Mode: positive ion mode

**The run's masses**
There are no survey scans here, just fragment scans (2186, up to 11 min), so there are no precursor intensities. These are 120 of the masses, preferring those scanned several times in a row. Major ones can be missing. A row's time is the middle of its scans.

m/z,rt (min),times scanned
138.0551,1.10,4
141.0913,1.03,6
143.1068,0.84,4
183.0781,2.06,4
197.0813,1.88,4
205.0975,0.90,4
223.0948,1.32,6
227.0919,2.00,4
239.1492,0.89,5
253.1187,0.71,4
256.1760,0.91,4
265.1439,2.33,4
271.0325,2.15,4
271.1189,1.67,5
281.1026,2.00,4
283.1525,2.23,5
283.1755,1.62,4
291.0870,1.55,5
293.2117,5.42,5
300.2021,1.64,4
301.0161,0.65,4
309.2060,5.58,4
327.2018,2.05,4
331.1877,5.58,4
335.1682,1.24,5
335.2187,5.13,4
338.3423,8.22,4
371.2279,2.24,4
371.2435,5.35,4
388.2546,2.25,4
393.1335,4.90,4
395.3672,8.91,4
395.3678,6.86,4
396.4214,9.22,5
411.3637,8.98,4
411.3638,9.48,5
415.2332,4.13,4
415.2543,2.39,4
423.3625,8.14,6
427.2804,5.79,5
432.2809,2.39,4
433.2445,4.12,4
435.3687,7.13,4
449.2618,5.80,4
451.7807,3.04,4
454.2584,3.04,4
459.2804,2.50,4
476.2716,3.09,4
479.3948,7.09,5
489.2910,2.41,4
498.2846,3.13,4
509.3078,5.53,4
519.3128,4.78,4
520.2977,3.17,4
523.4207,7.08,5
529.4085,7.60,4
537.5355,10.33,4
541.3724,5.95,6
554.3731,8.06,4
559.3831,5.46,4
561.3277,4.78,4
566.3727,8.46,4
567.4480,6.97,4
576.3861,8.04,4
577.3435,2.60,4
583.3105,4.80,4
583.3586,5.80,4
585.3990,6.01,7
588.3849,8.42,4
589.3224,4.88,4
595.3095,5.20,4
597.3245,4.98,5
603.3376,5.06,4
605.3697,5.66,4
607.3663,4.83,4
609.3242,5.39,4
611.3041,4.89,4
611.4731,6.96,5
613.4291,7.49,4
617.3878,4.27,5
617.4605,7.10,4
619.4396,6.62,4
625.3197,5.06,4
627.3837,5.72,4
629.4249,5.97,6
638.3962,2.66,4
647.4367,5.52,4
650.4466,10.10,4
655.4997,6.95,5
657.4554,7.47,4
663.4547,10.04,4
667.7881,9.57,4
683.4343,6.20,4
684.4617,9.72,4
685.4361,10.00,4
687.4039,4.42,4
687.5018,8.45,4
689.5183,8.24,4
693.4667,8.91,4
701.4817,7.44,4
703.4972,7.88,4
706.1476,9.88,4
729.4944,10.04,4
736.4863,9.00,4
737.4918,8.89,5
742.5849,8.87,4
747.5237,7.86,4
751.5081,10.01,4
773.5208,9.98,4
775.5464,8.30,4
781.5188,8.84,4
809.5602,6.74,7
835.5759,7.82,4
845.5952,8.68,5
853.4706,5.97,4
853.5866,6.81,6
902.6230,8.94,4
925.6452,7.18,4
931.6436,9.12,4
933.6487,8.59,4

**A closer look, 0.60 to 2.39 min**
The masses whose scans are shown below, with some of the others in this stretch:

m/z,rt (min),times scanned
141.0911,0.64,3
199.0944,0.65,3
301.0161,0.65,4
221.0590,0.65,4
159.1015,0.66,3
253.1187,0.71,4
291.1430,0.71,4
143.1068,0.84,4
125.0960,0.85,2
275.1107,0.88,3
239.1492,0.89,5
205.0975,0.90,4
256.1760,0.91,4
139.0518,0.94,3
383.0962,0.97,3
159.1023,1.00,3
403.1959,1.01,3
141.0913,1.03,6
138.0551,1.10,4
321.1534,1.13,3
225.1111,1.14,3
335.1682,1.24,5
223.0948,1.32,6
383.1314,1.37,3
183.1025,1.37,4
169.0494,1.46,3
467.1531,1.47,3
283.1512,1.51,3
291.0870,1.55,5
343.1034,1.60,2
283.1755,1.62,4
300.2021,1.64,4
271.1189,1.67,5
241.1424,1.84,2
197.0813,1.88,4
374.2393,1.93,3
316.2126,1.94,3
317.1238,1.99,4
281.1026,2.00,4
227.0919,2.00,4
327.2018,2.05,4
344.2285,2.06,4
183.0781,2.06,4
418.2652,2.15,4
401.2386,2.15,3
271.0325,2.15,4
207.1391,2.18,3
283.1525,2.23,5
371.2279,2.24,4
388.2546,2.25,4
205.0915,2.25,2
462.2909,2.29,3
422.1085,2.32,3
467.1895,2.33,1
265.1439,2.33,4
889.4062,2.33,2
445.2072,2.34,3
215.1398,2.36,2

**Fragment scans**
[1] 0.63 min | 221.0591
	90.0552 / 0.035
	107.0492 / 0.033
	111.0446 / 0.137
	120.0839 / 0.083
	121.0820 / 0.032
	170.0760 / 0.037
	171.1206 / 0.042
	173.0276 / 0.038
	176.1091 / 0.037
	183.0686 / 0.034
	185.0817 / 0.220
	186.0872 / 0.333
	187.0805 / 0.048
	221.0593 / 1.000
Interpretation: Composition C10H10ClN4+; not identified further. This scan alone may not settle the call.

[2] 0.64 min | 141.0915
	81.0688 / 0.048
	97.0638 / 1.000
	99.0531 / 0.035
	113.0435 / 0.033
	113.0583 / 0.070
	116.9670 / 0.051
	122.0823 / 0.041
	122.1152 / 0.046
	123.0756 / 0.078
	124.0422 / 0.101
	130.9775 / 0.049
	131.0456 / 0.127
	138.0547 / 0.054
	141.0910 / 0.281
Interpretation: Composition C8H13O2+; not identified further. This scan alone may not settle the call.

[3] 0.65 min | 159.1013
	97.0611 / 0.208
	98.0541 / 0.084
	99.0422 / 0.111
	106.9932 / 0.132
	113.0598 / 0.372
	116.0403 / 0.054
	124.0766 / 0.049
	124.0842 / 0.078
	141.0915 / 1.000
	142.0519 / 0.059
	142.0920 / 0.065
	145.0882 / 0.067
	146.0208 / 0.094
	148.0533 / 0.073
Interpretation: Likely formula C8H14O3 ([M+H]+, ion C8H15O3+). This scan alone may not settle the call. Confidence 0.92.
Annotated peaks: 113.0598 C6H9O2+ (C2H6O lost) | 141.0915 C8H13O2+ (H2O lost)

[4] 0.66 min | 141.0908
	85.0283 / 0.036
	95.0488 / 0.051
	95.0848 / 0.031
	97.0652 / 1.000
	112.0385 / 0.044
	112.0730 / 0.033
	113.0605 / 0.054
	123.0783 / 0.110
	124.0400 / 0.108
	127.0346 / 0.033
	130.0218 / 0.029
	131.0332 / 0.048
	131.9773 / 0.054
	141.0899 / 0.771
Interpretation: Elutes with scan 3, and the two masses fit one molecule, C8H14O3, as [M+H]+ there and [M+H-H2O]+ here. So this ion is probably C8H13O2+.
Annotated peaks: 95.0488 C6H7O+ (C2H6O lost) | 97.0652 C6H9O+ (C2H4O lost) | 113.0605 C6H9O2+ (C2H4 lost) | 141.0899 C8H13O2+ precursor

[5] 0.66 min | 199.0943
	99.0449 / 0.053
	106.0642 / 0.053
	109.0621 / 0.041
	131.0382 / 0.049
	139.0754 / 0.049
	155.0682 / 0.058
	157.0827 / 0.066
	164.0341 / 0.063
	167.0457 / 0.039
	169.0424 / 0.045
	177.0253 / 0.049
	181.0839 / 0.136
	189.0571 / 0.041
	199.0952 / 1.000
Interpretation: Ion formula probably C8H16NaO4+. This scan alone may not settle the call.

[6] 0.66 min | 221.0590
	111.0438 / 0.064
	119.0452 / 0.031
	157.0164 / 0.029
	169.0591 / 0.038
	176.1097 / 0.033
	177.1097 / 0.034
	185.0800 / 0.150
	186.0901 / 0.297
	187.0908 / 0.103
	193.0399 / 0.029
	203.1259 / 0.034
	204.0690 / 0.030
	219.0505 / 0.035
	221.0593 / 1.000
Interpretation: Composition C10H10ClN4+; not identified further. This scan alone may not settle the call.

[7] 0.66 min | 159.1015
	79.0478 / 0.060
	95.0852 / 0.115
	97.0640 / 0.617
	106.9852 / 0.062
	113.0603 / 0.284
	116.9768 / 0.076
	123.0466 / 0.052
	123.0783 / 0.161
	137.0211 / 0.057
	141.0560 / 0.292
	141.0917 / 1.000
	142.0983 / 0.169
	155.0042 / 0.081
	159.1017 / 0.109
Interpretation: Likely formula C8H14O3 ([M+H]+, ion C8H15O3+). This scan alone may not settle the call. Confidence 0.92.
Annotated peaks: 95.0852 C7H11+ (CH2O2 + H2O lost) | 97.0640 C6H9O+ (C2H6O2 lost) | 113.0603 C6H9O2+ (C2H6O lost) | 141.0917 C8H13O2+ (H2O lost) | 159.1017 C8H15O3+ precursor

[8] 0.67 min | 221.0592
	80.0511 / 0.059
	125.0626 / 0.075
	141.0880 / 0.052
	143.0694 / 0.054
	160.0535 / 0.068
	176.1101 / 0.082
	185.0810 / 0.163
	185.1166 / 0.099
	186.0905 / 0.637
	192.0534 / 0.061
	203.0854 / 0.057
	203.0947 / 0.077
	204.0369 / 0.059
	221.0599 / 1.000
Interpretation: Likely formula C10H9ClN4 ([M+H]+, ion C10H10ClN4+). This scan alone may not settle the call. Confidence 0.84.
Annotated peaks: 186.0905 C10H10N4+• | 221.0599 C10H10ClN4+ precursor

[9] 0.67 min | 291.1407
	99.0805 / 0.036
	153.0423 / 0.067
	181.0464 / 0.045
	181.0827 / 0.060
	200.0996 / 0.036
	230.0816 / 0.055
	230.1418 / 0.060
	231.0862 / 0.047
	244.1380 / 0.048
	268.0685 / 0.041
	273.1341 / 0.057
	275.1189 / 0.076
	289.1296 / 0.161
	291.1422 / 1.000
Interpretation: Fragments with one fitting formula: 99.0805 C6H11O+.

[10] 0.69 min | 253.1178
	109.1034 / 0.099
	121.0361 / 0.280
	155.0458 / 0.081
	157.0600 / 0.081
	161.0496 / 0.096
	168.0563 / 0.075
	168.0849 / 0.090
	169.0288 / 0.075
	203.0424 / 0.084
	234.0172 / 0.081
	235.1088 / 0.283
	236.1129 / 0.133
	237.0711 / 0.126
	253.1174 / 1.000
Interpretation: Ion formula probably C12H17N2O4+. This scan alone may not settle the call.

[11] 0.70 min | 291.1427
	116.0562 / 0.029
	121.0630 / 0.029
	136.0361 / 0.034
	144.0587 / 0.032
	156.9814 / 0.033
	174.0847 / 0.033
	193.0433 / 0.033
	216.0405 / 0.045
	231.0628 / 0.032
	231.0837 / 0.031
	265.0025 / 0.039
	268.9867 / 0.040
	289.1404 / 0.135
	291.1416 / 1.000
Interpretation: Not annotated.

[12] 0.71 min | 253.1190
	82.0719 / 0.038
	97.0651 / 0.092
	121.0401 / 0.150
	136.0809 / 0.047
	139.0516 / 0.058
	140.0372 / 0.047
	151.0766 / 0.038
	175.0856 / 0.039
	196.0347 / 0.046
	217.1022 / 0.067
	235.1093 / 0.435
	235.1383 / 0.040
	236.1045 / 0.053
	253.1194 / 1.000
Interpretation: Ion formula probably C12H17N2O4+. This scan alone may not settle the call.

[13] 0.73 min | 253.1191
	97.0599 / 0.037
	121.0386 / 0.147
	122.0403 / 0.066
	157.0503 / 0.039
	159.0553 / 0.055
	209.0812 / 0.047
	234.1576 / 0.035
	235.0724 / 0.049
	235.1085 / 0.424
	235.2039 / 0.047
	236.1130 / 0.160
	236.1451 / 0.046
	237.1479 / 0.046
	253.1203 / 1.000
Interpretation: Neutral losses: H2O to 235.1085.

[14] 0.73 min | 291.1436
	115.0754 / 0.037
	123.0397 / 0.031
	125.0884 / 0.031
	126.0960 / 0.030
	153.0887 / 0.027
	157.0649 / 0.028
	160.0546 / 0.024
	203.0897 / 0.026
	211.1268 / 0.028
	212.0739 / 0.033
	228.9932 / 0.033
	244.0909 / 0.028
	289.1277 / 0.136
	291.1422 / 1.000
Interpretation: Fragments with one fitting formula: 115.0754 C6H11O2+.

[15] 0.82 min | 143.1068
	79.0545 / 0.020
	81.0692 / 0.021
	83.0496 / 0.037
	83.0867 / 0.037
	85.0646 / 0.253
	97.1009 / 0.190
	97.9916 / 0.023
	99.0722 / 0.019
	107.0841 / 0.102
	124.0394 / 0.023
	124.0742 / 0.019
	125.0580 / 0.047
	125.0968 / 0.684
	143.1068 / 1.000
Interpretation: Likely formula C8H14O2 ([M+H]+, ion C8H15O2+). Confidence 0.78.
Annotated peaks: 83.0496 C5H7O+ (C3H8O lost) | 85.0646 C5H9O+ (C3H6O lost) | 97.1009 C7H13+ (CH2O2 lost) | 125.0968 C8H13O+ (H2O lost) | 143.1068 C8H15O2+ precursor

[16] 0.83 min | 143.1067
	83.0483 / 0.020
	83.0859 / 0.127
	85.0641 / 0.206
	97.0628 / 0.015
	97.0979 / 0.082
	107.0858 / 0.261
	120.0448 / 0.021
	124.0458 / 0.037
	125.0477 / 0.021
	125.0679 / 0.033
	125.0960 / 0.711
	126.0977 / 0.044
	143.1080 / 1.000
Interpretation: Likely formula C8H14O2 ([M+H]+, ion C8H15O2+). This scan alone may not settle the call. Confidence 0.74.
Annotated peaks: 83.0859 C6H11+ (C2H4O2 lost) | 85.0641 C5H9O+ (C3H6O lost) | 107.0858 C8H11+ (2 H2O lost) | 125.0960 C8H13O+ (H2O lost) | 143.1080 C8H15O2+ precursor

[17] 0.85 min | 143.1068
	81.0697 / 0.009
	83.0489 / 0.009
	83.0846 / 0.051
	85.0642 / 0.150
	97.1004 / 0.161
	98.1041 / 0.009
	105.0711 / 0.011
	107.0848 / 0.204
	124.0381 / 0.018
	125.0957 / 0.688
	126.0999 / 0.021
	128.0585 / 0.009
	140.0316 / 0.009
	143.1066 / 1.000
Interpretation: Likely formula C8H14O2 ([M+H]+, ion C8H15O2+). This scan alone may not settle the call. Confidence 0.92.
Ranked candidates for C8H14O2 [M+H]+: gamma-Octanolactone, CCCCC1CCC(=O)O1 (0.09) | 3,6-Octanedione, CCC(=O)CCC(=O)CC (0.04) | 6-methylheptane-2,5-dione, CC(=O)CCC(=O)C(C)C (0.03) | 3-methylheptane-2,6-dione, CC(=O)CCC(C)C(C)=O (0.03) | 2,5-Octanedione, CCCC(=O)CCC(C)=O (0.03) | none of these (0.78)
Annotated peaks: 85.0642 C5H9O+ (C3H6O lost) | 97.1004 C7H13+ (CH2O2 lost) | 107.0848 C8H11+ (2 H2O lost) | 125.0957 C8H13O+ (H2O lost) | 143.1066 C8H15O2+ precursor

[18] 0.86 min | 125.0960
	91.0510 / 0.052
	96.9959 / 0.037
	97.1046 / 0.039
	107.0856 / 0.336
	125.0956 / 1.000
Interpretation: Comes out with scan 15, and together they fit one molecule, C8H14O2, as [M+H]+ there and [M+H-H2O]+ here. The ion is then C8H13O+.
Ranked candidates for C8H12O [M+H]+: 1-(1-methylcyclopent-3-en-1-yl)ethanone, CC(=O)C1(C)CC=CC1 (0.14) | 3,5,5-trimethyl-2-cyclopenten-1-one, CC1=CC(=O)C(C)(C)C1 (0.05) | 3,4,4-Trimethyl-2-cyclopenten-1-one, CC1=CC(=O)CC1(C)C (0.04) | none of these (0.77)
Annotated peaks: 107.0856 C8H11+ (H2O lost) | 125.0956 C8H13O+ precursor

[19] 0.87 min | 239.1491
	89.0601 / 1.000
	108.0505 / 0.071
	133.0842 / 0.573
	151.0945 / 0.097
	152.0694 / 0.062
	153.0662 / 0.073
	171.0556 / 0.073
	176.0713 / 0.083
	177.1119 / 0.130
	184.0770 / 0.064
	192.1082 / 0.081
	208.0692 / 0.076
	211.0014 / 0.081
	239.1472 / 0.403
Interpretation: Tentatively pentaethylene glycol, OCCOCCOCCOCCOCCO or a related isomer (C10H22O6, [M+H]+). Confidence 0.58.
Ranked candidates for C10H22O6 [M+H]+: pentaethylene glycol, OCCOCCOCCOCCOCCO (0.43) | none of these (0.57)
Annotated peaks: 89.0601 C4H9O2+ | 239.1472 C10H23O6+ precursor

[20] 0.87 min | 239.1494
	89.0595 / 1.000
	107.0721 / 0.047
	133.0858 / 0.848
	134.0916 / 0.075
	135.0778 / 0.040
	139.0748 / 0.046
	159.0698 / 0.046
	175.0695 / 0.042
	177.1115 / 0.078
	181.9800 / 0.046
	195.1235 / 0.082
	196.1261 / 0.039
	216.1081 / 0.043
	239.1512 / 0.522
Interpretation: Candidate ion formulas, none certain: C10H23O6+, score 0.68. Top candidate: [M+H]+ of C10H22O6. Assuming C10H23O6+: assigned ions: 195.1235 C8H19O5+, 139.0748 C8H11O2+, 89.0595 C4H9O2+.

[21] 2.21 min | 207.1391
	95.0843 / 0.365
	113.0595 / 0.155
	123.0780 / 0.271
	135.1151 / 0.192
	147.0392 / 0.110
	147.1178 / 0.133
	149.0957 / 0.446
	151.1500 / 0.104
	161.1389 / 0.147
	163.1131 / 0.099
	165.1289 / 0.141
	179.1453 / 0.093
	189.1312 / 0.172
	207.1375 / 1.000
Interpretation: Composition C13H19O2+; not identified further. This scan alone may not settle the call.

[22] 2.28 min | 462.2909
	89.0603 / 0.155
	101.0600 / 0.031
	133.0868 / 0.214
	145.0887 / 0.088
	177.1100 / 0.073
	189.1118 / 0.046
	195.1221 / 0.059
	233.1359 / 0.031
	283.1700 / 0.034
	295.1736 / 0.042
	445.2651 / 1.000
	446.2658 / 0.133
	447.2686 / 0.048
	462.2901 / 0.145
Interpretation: Likely formula C19H40O11 ([M+NH4]+, ion C19H44NO11+). Confidence 0.95. Class: Glycerolipids.
Ranked candidates for C19H40O11 [M+NH4]+: OCCOCCOCCOCCOCCOCC(O)COCCOCCOCCO (in silico) (0.06) | OCCOCCOCCOCCOCC(O)COCCOCCOCCOCCO (in silico) (0.04) | none of these (0.90)
Annotated peaks: 89.0603 C4H9O2+ | 189.1118 C9H17O4+ | 195.1221 C8H19O5+ | 445.2651 C19H41O11+ (NH3 lost) | 462.2901 C19H44NO11+ precursor

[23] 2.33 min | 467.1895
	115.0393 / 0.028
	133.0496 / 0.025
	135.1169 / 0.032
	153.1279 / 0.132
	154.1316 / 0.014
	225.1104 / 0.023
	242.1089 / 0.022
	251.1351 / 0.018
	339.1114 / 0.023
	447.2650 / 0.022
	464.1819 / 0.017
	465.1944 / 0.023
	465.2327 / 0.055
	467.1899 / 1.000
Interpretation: Ion formula probably C21H32NaO10+. This scan alone may not settle the call. Confidence 0.79.
Annotated peaks: 115.0393 C5H7O3+ | 133.0496 C5H9O4+ | 135.1169 C10H15+ | 153.1279 C10H17O+ | 225.1104 C10H18NaO4+ | 242.1089 C19H14+• | 467.1899 C21H32NaO10+ precursor

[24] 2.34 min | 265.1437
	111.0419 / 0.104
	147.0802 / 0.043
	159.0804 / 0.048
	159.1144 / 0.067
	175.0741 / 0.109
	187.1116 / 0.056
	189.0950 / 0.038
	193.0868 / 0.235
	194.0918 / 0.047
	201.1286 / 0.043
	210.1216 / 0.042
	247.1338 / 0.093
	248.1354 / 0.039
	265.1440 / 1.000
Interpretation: Composition C15H21O4+; not identified further. This scan alone may not settle the call.

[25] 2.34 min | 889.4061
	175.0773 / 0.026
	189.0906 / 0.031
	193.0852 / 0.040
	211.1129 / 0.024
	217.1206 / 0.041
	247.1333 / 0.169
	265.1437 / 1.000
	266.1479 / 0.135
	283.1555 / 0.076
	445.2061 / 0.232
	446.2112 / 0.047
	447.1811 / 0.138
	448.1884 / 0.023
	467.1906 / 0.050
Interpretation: Ion formula probably C42H65O20+. Confidence 0.68.
Annotated peaks: 193.0852 C11H13O3+ | 247.1333 C15H19O3+ | 265.1437 C15H21O4+ | 283.1555 C15H23O5+ | 445.2061 C21H33O10+ | 447.1811 C27H27O6+ | 467.1906 C23H31O10+

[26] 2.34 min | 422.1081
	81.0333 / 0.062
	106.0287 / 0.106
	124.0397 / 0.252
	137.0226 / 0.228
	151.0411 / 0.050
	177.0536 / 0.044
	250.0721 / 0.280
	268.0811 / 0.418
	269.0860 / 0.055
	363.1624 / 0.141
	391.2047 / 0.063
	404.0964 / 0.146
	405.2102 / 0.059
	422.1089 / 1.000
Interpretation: Likely formula C19H19NO10 ([M+H]+, ion C19H20NO10+). This scan alone may not settle the call. Confidence 0.92.
Annotated peaks: 81.0333 C5H5O+ | 106.0287 C6H4NO+ | 124.0397 C6H6NO2+ | 137.0226 C7H5O3+ | 250.0721 C12H12NO5+ | 268.0811 C12H14NO6+ | 404.0964 C19H18NO9+ (H2O lost) | 422.1089 C19H20NO10+ precursor

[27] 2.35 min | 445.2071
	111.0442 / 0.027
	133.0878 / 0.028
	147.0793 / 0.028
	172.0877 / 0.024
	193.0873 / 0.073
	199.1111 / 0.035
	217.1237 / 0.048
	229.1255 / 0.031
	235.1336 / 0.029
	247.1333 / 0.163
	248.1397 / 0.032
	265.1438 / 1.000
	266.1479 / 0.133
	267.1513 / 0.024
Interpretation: [M+H]+ of C21H32O10; probably dihydrophaseic acid 4-O-glucoside, CC(C=CC1(O)C2(C)COC1(C)CC(OC1OC(CO)C(O)C(O)C1O)C2)=CC(=O)O or a near isomer. Confidence 0.71. Class: Prenol lipids.
Annotated peaks: 247.1333 C15H19O3+ | 265.1438 C15H21O4+

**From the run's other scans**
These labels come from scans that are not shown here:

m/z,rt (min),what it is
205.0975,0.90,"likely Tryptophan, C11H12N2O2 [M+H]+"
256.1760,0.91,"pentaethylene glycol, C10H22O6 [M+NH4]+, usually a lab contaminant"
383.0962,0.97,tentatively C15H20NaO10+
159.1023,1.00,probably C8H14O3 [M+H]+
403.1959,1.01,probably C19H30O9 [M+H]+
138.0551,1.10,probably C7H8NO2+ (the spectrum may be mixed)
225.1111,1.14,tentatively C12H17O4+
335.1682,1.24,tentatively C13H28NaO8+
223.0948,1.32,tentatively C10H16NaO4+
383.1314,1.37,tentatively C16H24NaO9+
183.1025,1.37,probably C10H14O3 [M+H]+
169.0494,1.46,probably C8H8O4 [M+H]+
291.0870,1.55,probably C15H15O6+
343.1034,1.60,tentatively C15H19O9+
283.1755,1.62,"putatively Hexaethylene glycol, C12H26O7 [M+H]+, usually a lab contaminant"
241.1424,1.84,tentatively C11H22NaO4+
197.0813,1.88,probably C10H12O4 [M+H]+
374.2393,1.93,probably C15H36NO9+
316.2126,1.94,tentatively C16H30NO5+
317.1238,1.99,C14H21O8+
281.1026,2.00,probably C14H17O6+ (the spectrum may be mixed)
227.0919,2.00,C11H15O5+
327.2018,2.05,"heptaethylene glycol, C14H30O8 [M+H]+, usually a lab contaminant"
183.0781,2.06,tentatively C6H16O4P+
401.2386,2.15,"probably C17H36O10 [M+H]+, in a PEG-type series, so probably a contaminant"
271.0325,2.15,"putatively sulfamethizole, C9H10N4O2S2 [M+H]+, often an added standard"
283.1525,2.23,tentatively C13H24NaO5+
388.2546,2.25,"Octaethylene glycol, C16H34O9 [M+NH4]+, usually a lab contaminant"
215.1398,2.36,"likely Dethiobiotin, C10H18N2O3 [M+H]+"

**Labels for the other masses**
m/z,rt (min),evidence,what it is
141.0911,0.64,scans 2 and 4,probably C8H13O2+
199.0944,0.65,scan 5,tentatively C8H16NaO4+
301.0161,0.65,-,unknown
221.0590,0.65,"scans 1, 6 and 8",probably C10H9ClN4 [M+H]+
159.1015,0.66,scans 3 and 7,probably C8H14O3 [M+H]+
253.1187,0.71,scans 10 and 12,tentatively C12H17N2O4+
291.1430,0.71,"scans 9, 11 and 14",unknown
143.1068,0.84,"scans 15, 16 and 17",probably C8H14O2 [M+H]+
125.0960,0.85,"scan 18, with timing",probably [M+H-H2O]+ of the molecule that gives 143.1068 (C8H14O2)
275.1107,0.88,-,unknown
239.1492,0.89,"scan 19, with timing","probably [M+H]+ of the molecule that gives 256.1760 (pentaethylene glycol), usually a lab contaminant"
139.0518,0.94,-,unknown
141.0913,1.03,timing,probably [M+H-H2O]+ of the molecule that gives 159.1023 (C8H14O3)
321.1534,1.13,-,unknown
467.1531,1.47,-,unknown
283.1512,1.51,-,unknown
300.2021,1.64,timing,"probably [M+NH4]+ of the molecule that gives 283.1755 (putatively Hexaethylene glycol), usually a lab contaminant"
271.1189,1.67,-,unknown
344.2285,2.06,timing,"probably [M+NH4]+ of the molecule that gives 327.2018 (heptaethylene glycol), usually a lab contaminant"
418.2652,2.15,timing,"probably [M+NH4]+ of the molecule that gives 401.2386 (C17H36O10), in a PEG-type series, so probably a contaminant"
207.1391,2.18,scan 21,probably C13H19O2+
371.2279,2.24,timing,"probably [M+H]+ of the molecule that gives 388.2546 (Octaethylene glycol), usually a lab contaminant"
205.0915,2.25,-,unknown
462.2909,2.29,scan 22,probably C19H40O11 [M+NH4]+
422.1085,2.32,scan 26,probably C19H19NO10 [M+H]+
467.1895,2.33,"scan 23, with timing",probably [M+Na]+ of the molecule that gives 445.2072 (likely dihydrophaseic acid 4-O-glucoside or an isomer)
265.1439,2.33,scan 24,probably C15H21O4+
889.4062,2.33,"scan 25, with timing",probably [2M+H]+ of the molecule that gives 445.2072 (likely dihydrophaseic acid 4-O-glucoside or an isomer)
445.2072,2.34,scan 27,"likely dihydrophaseic acid 4-O-glucoside or an isomer, C21H32O10 [M+H]+"

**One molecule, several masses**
- At 0.84 min, 2 masses probably come from one molecule, C8H14O2: 143.1068 [M+H]+ and 125.0960 [M+H-H2O]+.
- At 0.91 min, 2 masses probably come from one molecule, pentaethylene glycol (C10H22O6), usually a lab contaminant: 256.1760 [M+NH4]+ and 239.1492 [M+H]+.
- At 1.00 min, 2 masses probably come from one molecule, C8H14O3: 159.1023 [M+H]+ and 141.0913 [M+H-H2O]+.
- At 1.62 min, 2 masses probably come from one molecule, putatively Hexaethylene glycol (C12H26O7), usually a lab contaminant: 283.1755 [M+H]+ and 300.2021 [M+NH4]+.
- At 2.05 min, 2 masses probably come from one molecule, heptaethylene glycol (C14H30O8), usually a lab contaminant: 327.2018 [M+H]+ and 344.2285 [M+NH4]+.
- At 2.15 min, 2 masses probably come from one molecule, C17H36O10, in a PEG-type series, so probably a contaminant: 401.2386 [M+H]+ and 418.2652 [M+NH4]+.
- At 2.25 min, 2 masses probably come from one molecule, Octaethylene glycol (C16H34O9), usually a lab contaminant: 388.2546 [M+NH4]+ and 371.2279 [M+H]+.
- At 2.34 min, 3 masses probably come from one molecule, likely dihydrophaseic acid 4-O-glucoside or an isomer (C21H32O10): 445.2072 [M+H]+, 467.1895 [M+Na]+ and 889.4062 [2M+H]+.